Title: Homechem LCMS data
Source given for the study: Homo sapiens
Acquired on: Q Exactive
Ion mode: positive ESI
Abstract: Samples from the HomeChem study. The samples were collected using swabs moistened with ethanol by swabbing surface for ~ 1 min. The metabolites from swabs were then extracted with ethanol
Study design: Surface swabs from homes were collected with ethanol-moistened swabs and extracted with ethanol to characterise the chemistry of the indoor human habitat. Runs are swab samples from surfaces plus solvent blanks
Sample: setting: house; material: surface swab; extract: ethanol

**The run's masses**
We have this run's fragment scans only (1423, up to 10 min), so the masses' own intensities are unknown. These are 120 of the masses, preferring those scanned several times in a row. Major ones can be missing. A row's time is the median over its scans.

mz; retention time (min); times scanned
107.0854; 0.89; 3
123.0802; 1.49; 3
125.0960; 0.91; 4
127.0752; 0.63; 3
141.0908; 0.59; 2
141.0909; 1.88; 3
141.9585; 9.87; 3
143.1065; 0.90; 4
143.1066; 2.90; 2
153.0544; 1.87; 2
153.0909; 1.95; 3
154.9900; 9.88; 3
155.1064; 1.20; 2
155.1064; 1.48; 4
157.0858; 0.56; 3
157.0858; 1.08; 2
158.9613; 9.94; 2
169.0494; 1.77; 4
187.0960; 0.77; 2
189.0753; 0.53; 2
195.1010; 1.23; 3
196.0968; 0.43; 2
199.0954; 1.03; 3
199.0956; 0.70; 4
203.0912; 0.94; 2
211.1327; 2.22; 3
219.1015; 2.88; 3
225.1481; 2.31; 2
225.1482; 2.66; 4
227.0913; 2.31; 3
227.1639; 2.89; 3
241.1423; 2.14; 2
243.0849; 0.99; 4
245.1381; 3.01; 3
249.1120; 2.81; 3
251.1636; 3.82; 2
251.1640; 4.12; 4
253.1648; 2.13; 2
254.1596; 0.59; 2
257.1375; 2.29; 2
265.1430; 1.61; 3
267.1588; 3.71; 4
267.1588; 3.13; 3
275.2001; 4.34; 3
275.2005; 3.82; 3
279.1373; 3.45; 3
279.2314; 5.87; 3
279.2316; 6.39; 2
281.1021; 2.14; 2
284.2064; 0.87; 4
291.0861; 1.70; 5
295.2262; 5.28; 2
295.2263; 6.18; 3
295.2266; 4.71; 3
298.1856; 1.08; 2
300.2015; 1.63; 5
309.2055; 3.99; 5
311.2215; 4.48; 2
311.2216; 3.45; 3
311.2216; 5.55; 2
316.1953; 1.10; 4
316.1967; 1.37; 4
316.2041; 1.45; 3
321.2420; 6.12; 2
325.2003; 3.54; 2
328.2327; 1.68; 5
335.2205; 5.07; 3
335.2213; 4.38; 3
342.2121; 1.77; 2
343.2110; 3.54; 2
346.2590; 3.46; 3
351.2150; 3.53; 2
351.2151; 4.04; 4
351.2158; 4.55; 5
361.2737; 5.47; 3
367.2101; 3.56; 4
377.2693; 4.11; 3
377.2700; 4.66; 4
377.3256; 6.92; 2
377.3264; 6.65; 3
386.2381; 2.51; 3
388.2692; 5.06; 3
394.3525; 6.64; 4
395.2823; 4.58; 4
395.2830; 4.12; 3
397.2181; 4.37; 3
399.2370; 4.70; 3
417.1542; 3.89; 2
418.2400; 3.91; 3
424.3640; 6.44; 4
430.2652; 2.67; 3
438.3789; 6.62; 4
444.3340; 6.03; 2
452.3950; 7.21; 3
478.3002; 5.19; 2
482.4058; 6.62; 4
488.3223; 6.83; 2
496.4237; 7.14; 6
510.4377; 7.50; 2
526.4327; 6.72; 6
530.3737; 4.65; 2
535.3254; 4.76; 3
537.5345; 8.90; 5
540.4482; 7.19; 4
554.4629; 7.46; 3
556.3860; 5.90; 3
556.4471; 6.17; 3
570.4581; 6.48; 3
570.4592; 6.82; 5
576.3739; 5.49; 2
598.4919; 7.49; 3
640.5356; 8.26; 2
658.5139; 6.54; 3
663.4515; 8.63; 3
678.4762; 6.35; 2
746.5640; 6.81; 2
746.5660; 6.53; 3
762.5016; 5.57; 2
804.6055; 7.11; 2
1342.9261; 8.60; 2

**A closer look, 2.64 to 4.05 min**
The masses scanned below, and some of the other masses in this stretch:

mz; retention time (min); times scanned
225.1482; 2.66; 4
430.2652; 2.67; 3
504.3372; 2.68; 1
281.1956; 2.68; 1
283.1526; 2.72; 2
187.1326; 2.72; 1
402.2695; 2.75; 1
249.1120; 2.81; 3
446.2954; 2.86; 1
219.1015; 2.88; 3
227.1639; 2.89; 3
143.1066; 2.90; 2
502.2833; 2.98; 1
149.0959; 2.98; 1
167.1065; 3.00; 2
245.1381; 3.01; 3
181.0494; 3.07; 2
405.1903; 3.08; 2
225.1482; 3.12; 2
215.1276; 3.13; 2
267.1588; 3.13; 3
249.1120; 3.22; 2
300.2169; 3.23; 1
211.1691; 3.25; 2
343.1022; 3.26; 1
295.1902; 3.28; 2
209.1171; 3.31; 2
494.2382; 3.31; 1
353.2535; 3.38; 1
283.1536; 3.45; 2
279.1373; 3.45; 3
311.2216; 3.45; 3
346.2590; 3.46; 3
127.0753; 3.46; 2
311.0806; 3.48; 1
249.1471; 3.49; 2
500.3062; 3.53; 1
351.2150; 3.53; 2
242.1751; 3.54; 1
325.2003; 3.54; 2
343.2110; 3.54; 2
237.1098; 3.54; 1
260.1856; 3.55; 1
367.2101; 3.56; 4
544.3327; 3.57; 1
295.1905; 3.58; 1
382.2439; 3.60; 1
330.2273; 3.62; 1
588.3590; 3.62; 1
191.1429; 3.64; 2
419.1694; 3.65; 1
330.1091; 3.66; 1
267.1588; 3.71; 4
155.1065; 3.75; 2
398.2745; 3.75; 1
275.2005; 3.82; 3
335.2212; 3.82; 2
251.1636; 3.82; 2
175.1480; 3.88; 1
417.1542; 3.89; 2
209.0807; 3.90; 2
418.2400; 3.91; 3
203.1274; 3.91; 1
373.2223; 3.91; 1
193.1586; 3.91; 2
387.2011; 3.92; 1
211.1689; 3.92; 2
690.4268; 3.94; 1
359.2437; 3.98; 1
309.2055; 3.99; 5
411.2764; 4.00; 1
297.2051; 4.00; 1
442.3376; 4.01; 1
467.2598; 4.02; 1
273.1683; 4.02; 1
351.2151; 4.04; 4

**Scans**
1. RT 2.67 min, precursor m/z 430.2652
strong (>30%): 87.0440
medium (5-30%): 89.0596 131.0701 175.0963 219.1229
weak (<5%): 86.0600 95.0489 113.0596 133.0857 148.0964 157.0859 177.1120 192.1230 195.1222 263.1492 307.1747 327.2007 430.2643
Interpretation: Tentative composition C18H40NO10+.
Peak formulas, by exact mass:
  87.0440: C4H7O2+
  89.0596: C4H9O2+
  131.0701: C6H11O3+
  175.0963: C8H15O4+
  219.1229: C10H19O5+
  430.2643: C18H40NO10+ (precursor)

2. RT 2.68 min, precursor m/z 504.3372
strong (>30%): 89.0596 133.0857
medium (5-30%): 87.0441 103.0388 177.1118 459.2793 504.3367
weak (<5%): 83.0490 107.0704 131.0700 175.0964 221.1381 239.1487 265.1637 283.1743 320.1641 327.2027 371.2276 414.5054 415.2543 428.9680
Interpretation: Tentatively CCOCCOCCOCCOCCOCCOCCOCCOCCOCCOCCO (C22H46O11, [M+NH4]+).
Peak formulas, by exact mass:
  87.0441: C4H7O2+
  89.0596: C4H9O2+
  103.0388: C4H7O3+
  133.0857: C6H13O3+
  177.1118: C8H17O4+
  459.2793: C20H43O11+ (C2H7N lost)
  504.3367: C22H50NO11+ (precursor)
Chance of each structure for C22H46O11 [M+NH4]+:
  CCOCCOCCOCCOCCOCCOCCOCCOCCOCCOCCO 64%
  OCCOCCOCCOCCOCCCCOCCOCCOCCOCCOCCO 3%
  none of these 33%

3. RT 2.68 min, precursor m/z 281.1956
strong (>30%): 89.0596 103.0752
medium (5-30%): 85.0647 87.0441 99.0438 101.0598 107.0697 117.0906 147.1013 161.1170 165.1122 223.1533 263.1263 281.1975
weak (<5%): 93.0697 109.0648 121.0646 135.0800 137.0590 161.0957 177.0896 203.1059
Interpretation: C13H29O6+; most likely C13H28O6 as [M+H]+. No structure assigned. A better scan would help confirm this.
Peak formulas, by exact mass:
  85.0647: C5H9O+
  87.0441: C4H7O2+
  89.0596: C4H9O2+ (C9H20O4 lost)
  99.0438: C5H7O2+
  101.0598: C5H9O2+
  103.0752: C5H11O2+ (C8H18O4 lost)
  107.0697: C4H11O3+ (C9H18O3 lost)
  109.0648: C7H9O+
  117.0906: C6H13O2+ (C7H16O4 lost)
  135.0800: C9H11O+
  137.0590: C8H9O2+
  147.1013: C7H15O3+ (C6H14O3 lost)
  161.1170: C8H17O3+ (C5H12O3 lost)
  165.1122: C7H17O4+ (C6H12O2 lost)
  223.1533: C10H23O5+ (C3H6O lost)
  281.1975: C13H29O6+ (precursor)

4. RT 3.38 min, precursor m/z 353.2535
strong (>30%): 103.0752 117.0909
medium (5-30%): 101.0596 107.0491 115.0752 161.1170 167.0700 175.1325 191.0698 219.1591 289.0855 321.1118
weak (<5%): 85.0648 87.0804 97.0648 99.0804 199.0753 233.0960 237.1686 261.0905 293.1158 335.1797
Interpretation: C17H37O7+; most likely C17H36O7 as [M+H]+. No structure assigned.
Peak formulas, by exact mass:
  99.0804: C6H11O+
  101.0596: C5H9O2+
  103.0752: C5H11O2+
  107.0491: C7H7O+
  115.0752: C6H11O2+
  117.0909: C6H13O2+
  161.1170: C8H17O3+ (C9H20O4 lost)
  167.0700: C9H11O3+
  175.1325: C9H19O3+ (C8H18O4 lost)
  219.1591: C11H23O4+ (C6H14O3 lost)
Chance of each structure for C17H36O7 [M+H]+:
  CC(O)COC(C)COC(C)COC(C)COC(C)COCCO (in silico) 6%
  CC(CO)OCC(C)OCC(C)OCC(C)OCC(C)OCCO (in silico) 6%
  none of these 88%

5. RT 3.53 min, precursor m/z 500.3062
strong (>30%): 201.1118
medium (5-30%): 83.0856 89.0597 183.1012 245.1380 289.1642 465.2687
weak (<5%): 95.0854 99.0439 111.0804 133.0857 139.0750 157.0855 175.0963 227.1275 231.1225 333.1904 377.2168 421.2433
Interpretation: C22H46NO11+; most likely C22H42O11 as [M+NH4]+. No structure assigned.
Peak formulas, by exact mass:
  83.0856: C6H11+
  89.0597: C4H9O2+
  133.0857: C6H13O3+
  183.1012: C10H15O3+
  201.1118: C10H17O4+
  245.1380: C12H21O5+
  465.2687: C22H41O10+ (H2O + NH3 lost)

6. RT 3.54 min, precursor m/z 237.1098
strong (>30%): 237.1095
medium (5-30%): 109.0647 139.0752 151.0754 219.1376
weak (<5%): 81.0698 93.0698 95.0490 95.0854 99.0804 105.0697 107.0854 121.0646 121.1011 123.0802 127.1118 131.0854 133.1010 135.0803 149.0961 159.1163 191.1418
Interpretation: C11H18NaO4+; most likely C11H18O4 as [M+Na]+. No structure assigned. Another ion of the same compound would help confirm this.
Peak formulas, by exact mass:
  81.0698: C6H9+ (C5H9NaO4 lost)
  93.0698: C7H9+ (C4H9NaO4 lost)
  95.0490: C6H7O+ (C5H11NaO3 lost)
  95.0854: C7H11+ (C4H7NaO4 lost)
  99.0804: C6H11O+ (C5H7NaO3 lost)
  105.0697: C8H9+
  107.0854: C8H11+ (C3H7NaO4 lost)
  109.0647: C7H9O+ (C4H9NaO3 lost)
  121.0646: C8H9O+
  121.1011: C9H13+ (C2H5NaO4 lost)
  123.0802: C8H11O+ (C3H7NaO3 lost)
  127.1118: C8H15O+ (C3H3NaO3 lost)
  131.0854: C10H11+
  133.1010: C10H13+
  135.0803: C9H11O+
  139.0752: C8H11O2+ (C3H7NaO2 lost)
  149.0961: C10H13O+
  151.0754: C9H11O2+
  237.1095: C11H18NaO4+ (precursor)

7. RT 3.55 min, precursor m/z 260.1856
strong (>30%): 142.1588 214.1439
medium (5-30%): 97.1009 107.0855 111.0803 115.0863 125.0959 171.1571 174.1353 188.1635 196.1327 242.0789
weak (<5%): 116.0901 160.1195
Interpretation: Tentative composition C13H26NO4+.
Peak formulas, by exact mass:
  97.1009: C7H13+ (C6H13NO4 lost)
  107.0855: C8H11+
  111.0803: C7H11O+ (C6H15NO3 lost)
  125.0959: C8H13O+ (C5H13NO3 lost)
  142.1588: C9H20N+ (C4H6O4 lost)
  188.1635: C10H22NO2+ (C3H4O2 lost)
  196.1327: C11H18NO2+
  214.1439: C11H20NO3+ (C2H6O lost)

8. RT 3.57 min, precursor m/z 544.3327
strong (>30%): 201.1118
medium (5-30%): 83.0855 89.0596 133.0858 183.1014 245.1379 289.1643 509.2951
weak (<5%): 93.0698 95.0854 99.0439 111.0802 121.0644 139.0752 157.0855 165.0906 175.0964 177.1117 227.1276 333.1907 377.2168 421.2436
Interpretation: Tentatively O=C(CCCCCCC(=O)OCCOCCOCCOCCO)OCCOCCOCCOCCO (C24H46O12, [M+NH4]+). Likely class: Fatty Acyls.
Peak formulas, by exact mass:
  83.0855: C6H11+
  89.0596: C4H9O2+
  111.0802: C7H11O+
  133.0858: C6H13O3+
  183.1014: C10H15O3+
  201.1118: C10H17O4+
  245.1379: C12H21O5+
  289.1643: C14H25O6+
  509.2951: C24H45O11+ (H2O + NH3 lost)
Chance of each structure for C24H46O12 [M+NH4]+:
  O=C(CCCCCCC(=O)OCCOCCOCCOCCO)OCCOCCOCCOCCO 62%
  none of these 38%

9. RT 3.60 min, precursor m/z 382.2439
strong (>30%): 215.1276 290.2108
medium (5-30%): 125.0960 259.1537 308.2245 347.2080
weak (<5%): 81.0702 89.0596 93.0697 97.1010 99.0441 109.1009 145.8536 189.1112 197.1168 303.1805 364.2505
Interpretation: The ion is C17H36NO8+. A better scan would help confirm this. Some main peaks are unassigned, so the spectrum may be mixed.

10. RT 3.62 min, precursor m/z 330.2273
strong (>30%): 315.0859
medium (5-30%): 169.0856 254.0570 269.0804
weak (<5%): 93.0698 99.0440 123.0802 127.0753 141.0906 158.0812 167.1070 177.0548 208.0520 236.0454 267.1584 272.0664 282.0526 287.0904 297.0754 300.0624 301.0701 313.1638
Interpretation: The ion is C17H32NO5+. A better scan would help confirm this. Some main peaks are unassigned, so the spectrum may be mixed.

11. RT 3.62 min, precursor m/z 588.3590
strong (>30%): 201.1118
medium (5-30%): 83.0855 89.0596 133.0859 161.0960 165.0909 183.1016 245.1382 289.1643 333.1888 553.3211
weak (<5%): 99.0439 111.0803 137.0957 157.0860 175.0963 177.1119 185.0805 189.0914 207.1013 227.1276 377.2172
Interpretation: C26H54NO13+; most likely C26H50O13 as [M+NH4]+. No structure assigned. Likely class: Fatty Acyls.
Peak formulas, by exact mass:
  83.0855: C6H11+
  89.0596: C4H9O2+
  99.0439: C5H7O2+
  111.0803: C7H11O+
  133.0859: C6H13O3+
  161.0960: C11H13O+
  165.0909: C10H13O2+
  183.1016: C10H15O3+
  201.1118: C10H17O4+
  245.1382: C12H21O5+
  289.1643: C14H25O6+
  553.3211: C26H49O12+ (H2O + NH3 lost)
Chance of each structure for C26H50O13 [M+NH4]+:
  O=C(CCCCCCC(=O)OCCOCCOCCOCCOCCO)OCCOCCOCCOCCO (in silico) 19%
  none of these 81%

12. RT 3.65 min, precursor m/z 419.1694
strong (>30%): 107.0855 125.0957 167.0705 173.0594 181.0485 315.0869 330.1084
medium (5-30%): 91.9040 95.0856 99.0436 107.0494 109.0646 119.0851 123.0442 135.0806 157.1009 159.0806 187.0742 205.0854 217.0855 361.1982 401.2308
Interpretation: Tentatively syringaresinol, COc1cc(C2OCC3C(c4cc(OC)c(O)c(OC)c4)OCC23)cc(OC)c1O (C22H26O8, [M+H]+).
Peak formulas, by exact mass:
  95.0856: C7H11+
  99.0436: C5H7O2+
  107.0494: C7H7O+
  107.0855: C8H11+
  109.0646: C7H9O+
  119.0851: C9H11+
  123.0442: C7H7O2+
  125.0957: C8H13O+
  135.0806: C9H11O+
  157.1009: C12H13+
  159.0806: C11H11O+
  167.0705: C9H11O3+
  173.0594: C11H9O2+
  181.0485: C9H9O4+
  187.0742: C12H11O2+
  205.0854: C12H13O3+
  217.0855: C13H13O3+
  315.0869: C17H15O6+ (C5H12O2 lost)
  330.1084: C18H18O6+•
Chance of each structure for C22H26O8 [M+H]+:
  syringaresinol, COc1cc(C2OCC3C(c4cc(OC)c(O)c(OC)c4)OCC23)cc(OC)c1O 53%
  none of these 47%

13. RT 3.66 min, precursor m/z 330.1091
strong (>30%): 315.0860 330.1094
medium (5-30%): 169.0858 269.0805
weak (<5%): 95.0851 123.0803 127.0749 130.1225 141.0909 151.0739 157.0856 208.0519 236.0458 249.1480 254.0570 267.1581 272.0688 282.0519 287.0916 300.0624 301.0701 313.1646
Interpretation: Likely metal adduct ion.

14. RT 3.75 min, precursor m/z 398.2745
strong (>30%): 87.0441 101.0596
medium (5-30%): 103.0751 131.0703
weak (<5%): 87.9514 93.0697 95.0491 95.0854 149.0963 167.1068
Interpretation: C18H40NO8+; most likely C18H36O8 as [M+NH4]+. No structure assigned. A better scan would help confirm this.
Peak formulas, by exact mass:
  87.0441: C4H7O2+
  95.0854: C7H11+
  101.0596: C5H9O2+
  103.0751: C5H11O2+
  131.0703: C6H11O3+
Chance of each structure for C18H36O8 [M+NH4]+:
  CC(O)COC(C)COC(C)COC(C)COC(C)COC(C)C(=O)O (in silico) 13%
  CC(O)COC(C)COC(C)COC(C)C(=O)OC(C)COC(C)CO 4%
  none of these 83%

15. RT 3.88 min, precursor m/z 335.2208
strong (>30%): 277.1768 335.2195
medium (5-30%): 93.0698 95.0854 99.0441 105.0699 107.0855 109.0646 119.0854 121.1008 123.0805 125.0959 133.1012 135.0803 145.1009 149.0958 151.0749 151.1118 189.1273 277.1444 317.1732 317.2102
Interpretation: The ion is C20H31O4+. A better scan would help confirm this.

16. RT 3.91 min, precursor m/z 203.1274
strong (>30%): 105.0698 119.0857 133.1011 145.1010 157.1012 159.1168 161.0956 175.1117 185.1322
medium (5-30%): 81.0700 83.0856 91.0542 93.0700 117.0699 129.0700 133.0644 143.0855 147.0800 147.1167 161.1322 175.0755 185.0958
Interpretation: Tentative composition C10H19O4+. A better scan would help confirm this.

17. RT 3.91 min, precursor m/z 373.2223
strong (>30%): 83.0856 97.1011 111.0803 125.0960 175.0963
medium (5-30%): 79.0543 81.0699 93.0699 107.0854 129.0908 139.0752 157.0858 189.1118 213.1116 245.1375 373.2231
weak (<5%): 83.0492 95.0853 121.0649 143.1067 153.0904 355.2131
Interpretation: Tentative composition C19H33O7+. A better scan would help confirm this.
Peak formulas, by exact mass:
  79.0543: C6H7+
  81.0699: C6H9+
  83.0856: C6H11+
  93.0699: C7H9+
  95.0853: C7H11+
  97.1011: C7H13+
  107.0854: C8H11+
  111.0803: C7H11O+
  121.0649: C8H9O+
  125.0960: C8H13O+
  129.0908: C7H13O2+
  139.0752: C8H11O2+
  143.1067: C8H15O2+
  157.0858: C8H13O3+
  175.0963: C8H15O4+ (C11H18O3 lost)
  189.1118: C9H17O4+ (C10H16O3 lost)
  213.1116: C11H17O4+ (C8H16O3 lost)
  245.1375: C12H21O5+ (C7H12O2 lost)
  373.2231: C19H33O7+ (precursor)

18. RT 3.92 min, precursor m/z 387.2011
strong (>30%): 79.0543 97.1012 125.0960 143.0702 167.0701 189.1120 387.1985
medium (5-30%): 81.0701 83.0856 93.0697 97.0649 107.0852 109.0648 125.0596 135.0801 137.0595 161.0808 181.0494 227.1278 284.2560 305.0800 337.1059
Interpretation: Tentative composition C19H31O8+. A better scan would help confirm this.
Peak formulas, by exact mass:
  79.0543: C6H7+
  81.0701: C6H9+
  83.0856: C6H11+
  93.0697: C7H9+
  97.0649: C6H9O+
  97.1012: C7H13+
  107.0852: C8H11+
  109.0648: C7H9O+
  125.0596: C7H9O2+
  125.0960: C8H13O+
  135.0801: C9H11O+
  137.0595: C8H9O2+
  143.0702: C7H11O3+
  161.0808: C7H13O4+
  167.0701: C9H11O3+
  181.0494: C9H9O4+
  189.1120: C9H17O4+ (C10H14O4 lost)
  227.1278: C12H19O4+ (C7H12O4 lost)
  387.1985: C19H31O8+ (precursor)

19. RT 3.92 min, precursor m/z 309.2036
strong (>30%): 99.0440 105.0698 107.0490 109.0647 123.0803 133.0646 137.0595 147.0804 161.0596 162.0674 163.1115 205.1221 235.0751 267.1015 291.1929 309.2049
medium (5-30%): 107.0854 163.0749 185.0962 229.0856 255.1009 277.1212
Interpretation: Tentative composition C18H29O4+.
Peak formulas, by exact mass:
  99.0440: C5H7O2+
  105.0698: C8H9+
  107.0490: C7H7O+
  107.0854: C8H11+
  109.0647: C7H9O+
  123.0803: C8H11O+ (C10H18O3 lost)
  133.0646: C9H9O+ (C9H20O3 lost)
  137.0595: C8H9O2+ (C10H20O2 lost)
  147.0804: C10H11O+ (C8H18O3 lost)
  161.0596: C10H9O2+
  162.0674: C10H10O2+•
  163.0749: C10H11O2+ (C8H18O2 lost)
  163.1115: C11H15O+ (C7H14O3 lost)
  205.1221: C13H17O2+ (C5H12O2 lost)
  309.2049: C18H29O4+ (precursor)

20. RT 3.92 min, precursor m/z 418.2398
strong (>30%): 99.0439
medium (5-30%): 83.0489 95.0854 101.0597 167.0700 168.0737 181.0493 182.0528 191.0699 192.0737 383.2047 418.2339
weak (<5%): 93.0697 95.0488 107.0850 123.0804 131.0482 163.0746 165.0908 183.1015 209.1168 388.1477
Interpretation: Fragments with one fitting formula: 101.0597 C5H9O2+, 99.0439 C5H7O2+, 95.0854 C7H11+, 83.0489 C5H7O+.

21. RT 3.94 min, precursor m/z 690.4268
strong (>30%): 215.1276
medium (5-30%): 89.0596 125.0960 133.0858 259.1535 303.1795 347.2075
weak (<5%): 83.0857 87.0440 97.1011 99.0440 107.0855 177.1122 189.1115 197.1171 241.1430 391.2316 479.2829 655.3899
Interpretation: C31H64NO15+; most likely C31H60O15 as [M+NH4]+. No structure assigned.
Peak formulas, by exact mass:
  89.0596: C4H9O2+
  97.1011: C7H13+
  125.0960: C8H13O+
  133.0858: C6H13O3+
  215.1276: C11H19O4+
  259.1535: C13H23O5+
  303.1795: C15H27O6+
  347.2075: C17H31O7+
Chance of each structure for C31H60O15 [M+NH4]+:
  O=C(O)CCCCCCCC(=O)OCCOCCOCCOCCOCCOCCOCCOCCOCCOCCOCCO (in silico) 20%
  none of these 80%

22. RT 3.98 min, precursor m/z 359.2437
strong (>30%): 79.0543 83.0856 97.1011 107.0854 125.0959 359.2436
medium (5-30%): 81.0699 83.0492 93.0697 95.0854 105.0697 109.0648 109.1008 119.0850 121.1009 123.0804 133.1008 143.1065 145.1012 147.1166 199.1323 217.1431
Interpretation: Formula candidates: C19H35O6+ 0.44; C20H31N4O2+ 0.08. Fragments with one fitting formula: 147.1166 C11H15+, 145.1012 C11H13+, 143.1065 C8H15O2+, 133.1008 C10H13+, 125.0959 C8H13O+, 123.0804 C8H11O+, 121.1009 C9H13+, 119.0850 C9H11+, 109.1008 C8H13+, 109.0648 C7H9O+, 107.0854 C8H11+, 105.0697 C8H9+, 97.1011 C7H13+, 95.0854 C7H11+, 93.0697 C7H9+, 83.0856 C6H11+, 83.0492 C5H7O+, 81.0699 C6H9+, 79.0543 C6H7+.

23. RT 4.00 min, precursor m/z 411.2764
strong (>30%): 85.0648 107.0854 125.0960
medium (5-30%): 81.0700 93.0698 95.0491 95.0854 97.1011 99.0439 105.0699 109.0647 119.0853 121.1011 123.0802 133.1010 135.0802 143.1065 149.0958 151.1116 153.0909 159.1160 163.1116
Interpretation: Fragments with one fitting formula: 163.1116 C11H15O+, 159.1160 C12H15+, 151.1116 C10H15O+, 149.0958 C10H13O+, 143.1065 C8H15O2+, 135.0802 C9H11O+, 133.1010 C10H13+, 125.0960 C8H13O+, 123.0802 C8H11O+, 121.1011 C9H13+, 119.0853 C9H11+, 109.0647 C7H9O+, 107.0854 C8H11+, 105.0699 C8H9+, 99.0439 C5H7O2+, 97.1011 C7H13+, 95.0854 C7H11+, 95.0491 C6H7O+, 93.0698 C7H9+, 85.0648 C5H9O+, 81.0700 C6H9+.

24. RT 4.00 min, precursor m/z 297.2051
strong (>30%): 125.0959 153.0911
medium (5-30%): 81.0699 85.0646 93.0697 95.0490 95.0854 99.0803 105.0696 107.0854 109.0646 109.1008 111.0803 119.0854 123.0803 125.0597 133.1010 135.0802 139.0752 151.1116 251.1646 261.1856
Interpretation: C17H29O4+; most likely C17H28O4 as [M+H]+. No structure assigned.
Peak formulas, by exact mass:
  81.0699: C6H9+
  85.0646: C5H9O+
  93.0697: C7H9+
  95.0490: C6H7O+
  95.0854: C7H11+
  99.0803: C6H11O+ (C11H18O3 lost)
  105.0696: C8H9+ (C9H20O4 lost)
  107.0854: C8H11+ (C9H18O4 lost)
  109.0646: C7H9O+ (C10H20O3 lost)
  109.1008: C8H13+ (C9H16O4 lost)
  111.0803: C7H11O+ (C10H18O3 lost)
  119.0854: C9H11+ (C8H18O4 lost)
  123.0803: C8H11O+ (C9H18O3 lost)
  125.0597: C7H9O2+ (C10H20O2 lost)
  125.0959: C8H13O+ (C9H16O3 lost)
  133.1010: C10H13+ (C7H16O4 lost)
  135.0802: C9H11O+ (C8H18O3 lost)
  139.0752: C8H11O2+ (C9H18O2 lost)
  151.1116: C10H15O+ (C7H14O3 lost)
  153.0911: C9H13O2+ (C8H16O2 lost)
  251.1646: C15H23O3+ (C2H6O lost)
  261.1856: C17H25O2+ (2 H2O lost)

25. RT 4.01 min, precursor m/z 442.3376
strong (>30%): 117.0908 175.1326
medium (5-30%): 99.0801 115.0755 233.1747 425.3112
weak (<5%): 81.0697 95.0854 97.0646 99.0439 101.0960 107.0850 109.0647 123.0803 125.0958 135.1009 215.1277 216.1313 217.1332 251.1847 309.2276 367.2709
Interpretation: [M+NH4]+ of C21H44O8, probably PPG (7), CC(O)COC(C)COC(C)COC(C)COC(C)COC(C)COC(C)CO. Likely class: Organooxygen compounds.
Peak formulas, by exact mass:
  99.0801: C6H11O+
  115.0755: C6H11O2+
  117.0908: C6H13O2+
  175.1326: C9H19O3+
  233.1747: C12H25O4+
  251.1847: C12H27O5+ (C9H21NO3 lost)
  425.3112: C21H45O8+ (NH3 lost)
Chance of each structure for C21H44O8 [M+NH4]+:
  PPG (7), CC(O)COC(C)COC(C)COC(C)COC(C)COC(C)COC(C)CO 75%
  CC(O)COCC(C)OCC(C)OCC(C)OCC(C)OCC(C)OCC(C)O 4%
  none of these 21%

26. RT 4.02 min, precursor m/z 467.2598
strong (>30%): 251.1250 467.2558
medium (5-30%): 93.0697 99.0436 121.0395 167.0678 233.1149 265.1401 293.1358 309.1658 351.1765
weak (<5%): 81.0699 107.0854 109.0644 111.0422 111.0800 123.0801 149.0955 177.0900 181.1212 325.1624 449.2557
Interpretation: Fragments with one fitting formula: 99.0436 C5H7O2+, 93.0697 C7H9+.

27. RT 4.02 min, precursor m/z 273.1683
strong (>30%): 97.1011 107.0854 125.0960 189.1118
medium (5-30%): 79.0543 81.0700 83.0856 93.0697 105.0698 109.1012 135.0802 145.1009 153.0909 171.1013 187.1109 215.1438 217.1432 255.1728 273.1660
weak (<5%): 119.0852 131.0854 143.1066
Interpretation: C14H25O5+; most likely C14H24O5 as [M+H]+. No structure assigned.
Peak formulas, by exact mass:
  79.0543: C6H7+ (C8H18O5 lost)
  81.0700: C6H9+ (C8H16O5 lost)
  83.0856: C6H11+ (C8H14O5 lost)
  93.0697: C7H9+ (C7H16O5 lost)
  97.1011: C7H13+ (C7H12O5 lost)
  105.0698: C8H9+
  107.0854: C8H11+ (C6H14O5 lost)
  109.1012: C8H13+ (C6H12O5 lost)
  119.0852: C9H11+
  125.0960: C8H13O+ (C6H12O4 lost)
  131.0854: C10H11+
  135.0802: C9H11O+
  143.1066: C8H15O2+ (C6H10O3 lost)
  145.1009: C11H13+
  153.0909: C9H13O2+ (C5H12O3 lost)
  171.1013: C9H15O3+ (C5H10O2 lost)
  187.1109: C13H15O+
  189.1118: C9H17O4+ (C5H8O lost)
  217.1432: C11H21O4+ (C3H4O lost)

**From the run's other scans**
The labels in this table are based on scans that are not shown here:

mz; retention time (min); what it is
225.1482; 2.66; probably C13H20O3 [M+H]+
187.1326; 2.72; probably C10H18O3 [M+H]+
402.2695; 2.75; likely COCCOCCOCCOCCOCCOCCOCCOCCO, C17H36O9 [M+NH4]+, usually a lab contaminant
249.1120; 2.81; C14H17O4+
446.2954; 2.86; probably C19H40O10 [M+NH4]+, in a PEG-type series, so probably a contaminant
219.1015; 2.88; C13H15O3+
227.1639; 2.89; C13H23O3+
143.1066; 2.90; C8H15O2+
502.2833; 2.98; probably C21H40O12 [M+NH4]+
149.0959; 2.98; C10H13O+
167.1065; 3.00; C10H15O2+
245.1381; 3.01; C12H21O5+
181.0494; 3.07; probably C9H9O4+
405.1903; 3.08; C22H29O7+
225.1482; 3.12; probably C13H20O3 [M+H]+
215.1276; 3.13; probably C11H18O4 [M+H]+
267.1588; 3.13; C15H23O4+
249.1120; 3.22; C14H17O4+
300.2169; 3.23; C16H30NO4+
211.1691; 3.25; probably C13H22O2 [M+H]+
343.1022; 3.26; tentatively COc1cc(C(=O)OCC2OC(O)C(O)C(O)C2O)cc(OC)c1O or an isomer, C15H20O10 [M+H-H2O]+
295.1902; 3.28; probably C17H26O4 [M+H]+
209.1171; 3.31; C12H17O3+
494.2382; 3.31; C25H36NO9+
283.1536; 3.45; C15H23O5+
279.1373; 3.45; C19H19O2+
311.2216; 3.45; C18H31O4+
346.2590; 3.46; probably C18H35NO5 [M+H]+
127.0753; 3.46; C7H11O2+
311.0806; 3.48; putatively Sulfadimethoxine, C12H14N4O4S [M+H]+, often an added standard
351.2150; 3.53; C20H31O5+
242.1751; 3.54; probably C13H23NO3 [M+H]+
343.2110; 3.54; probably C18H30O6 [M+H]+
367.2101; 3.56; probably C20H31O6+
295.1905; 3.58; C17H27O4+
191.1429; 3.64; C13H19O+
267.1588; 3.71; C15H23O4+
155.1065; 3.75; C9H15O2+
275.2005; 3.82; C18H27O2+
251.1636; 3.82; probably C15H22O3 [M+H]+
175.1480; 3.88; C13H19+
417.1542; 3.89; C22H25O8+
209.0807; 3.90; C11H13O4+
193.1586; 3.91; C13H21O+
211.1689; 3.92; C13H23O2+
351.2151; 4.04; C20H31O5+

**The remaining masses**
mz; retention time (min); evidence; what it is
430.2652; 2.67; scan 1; tentatively C18H40NO10+, in a PEG-type series, so probably a contaminant
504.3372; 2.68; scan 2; tentatively CCOCCOCCOCCOCCOCCOCCOCCOCCOCCOCCO, C22H46O11 [M+NH4]+, usually a lab contaminant
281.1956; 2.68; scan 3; probably C13H28O6 [M+H]+
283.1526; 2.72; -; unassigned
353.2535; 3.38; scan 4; probably C17H36O7 [M+H]+
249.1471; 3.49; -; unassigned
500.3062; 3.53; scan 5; probably C22H42O11 [M+NH4]+
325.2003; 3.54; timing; probably [M+H-H2O]+ of the molecule that gives 343.2110 (C18H30O6)
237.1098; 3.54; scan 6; probably C11H18O4 [M+Na]+
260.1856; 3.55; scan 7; tentatively C13H26NO4+
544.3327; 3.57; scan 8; tentatively O=C(CCCCCCC(=O)OCCOCCOCCOCCO)OCCOCCOCCOCCO, C24H46O12 [M+NH4]+, usually a lab contaminant
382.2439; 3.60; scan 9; probably C17H36NO8+ (the spectrum may be mixed)
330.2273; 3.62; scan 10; probably C17H32NO5+ (the spectrum may be mixed)
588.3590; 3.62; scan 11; probably C26H50O13 [M+NH4]+
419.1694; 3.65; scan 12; tentatively syringaresinol, C22H26O8 [M+H]+
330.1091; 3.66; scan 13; probably a metal adduct ion
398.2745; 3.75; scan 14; probably C18H36O8 [M+NH4]+
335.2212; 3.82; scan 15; probably C20H31O4+
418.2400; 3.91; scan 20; unassigned
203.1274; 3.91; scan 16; tentatively C10H19O4+
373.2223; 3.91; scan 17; tentatively C19H33O7+
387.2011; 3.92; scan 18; tentatively C19H31O8+
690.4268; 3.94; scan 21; probably C31H60O15 [M+NH4]+
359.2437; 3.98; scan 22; unassigned
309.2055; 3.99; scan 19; tentatively C18H29O4+
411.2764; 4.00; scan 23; unassigned
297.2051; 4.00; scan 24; probably C17H28O4 [M+H]+
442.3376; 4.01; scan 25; likely PPG (7), C21H44O8 [M+NH4]+, usually a lab contaminant
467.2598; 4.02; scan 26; unassigned
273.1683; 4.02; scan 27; probably C14H24O5 [M+H]+

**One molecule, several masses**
- At 3.54 min, 2 masses probably come from one molecule, C18H30O6: 343.2110 [M+H]+ and 325.2003 [M+H-H2O]+.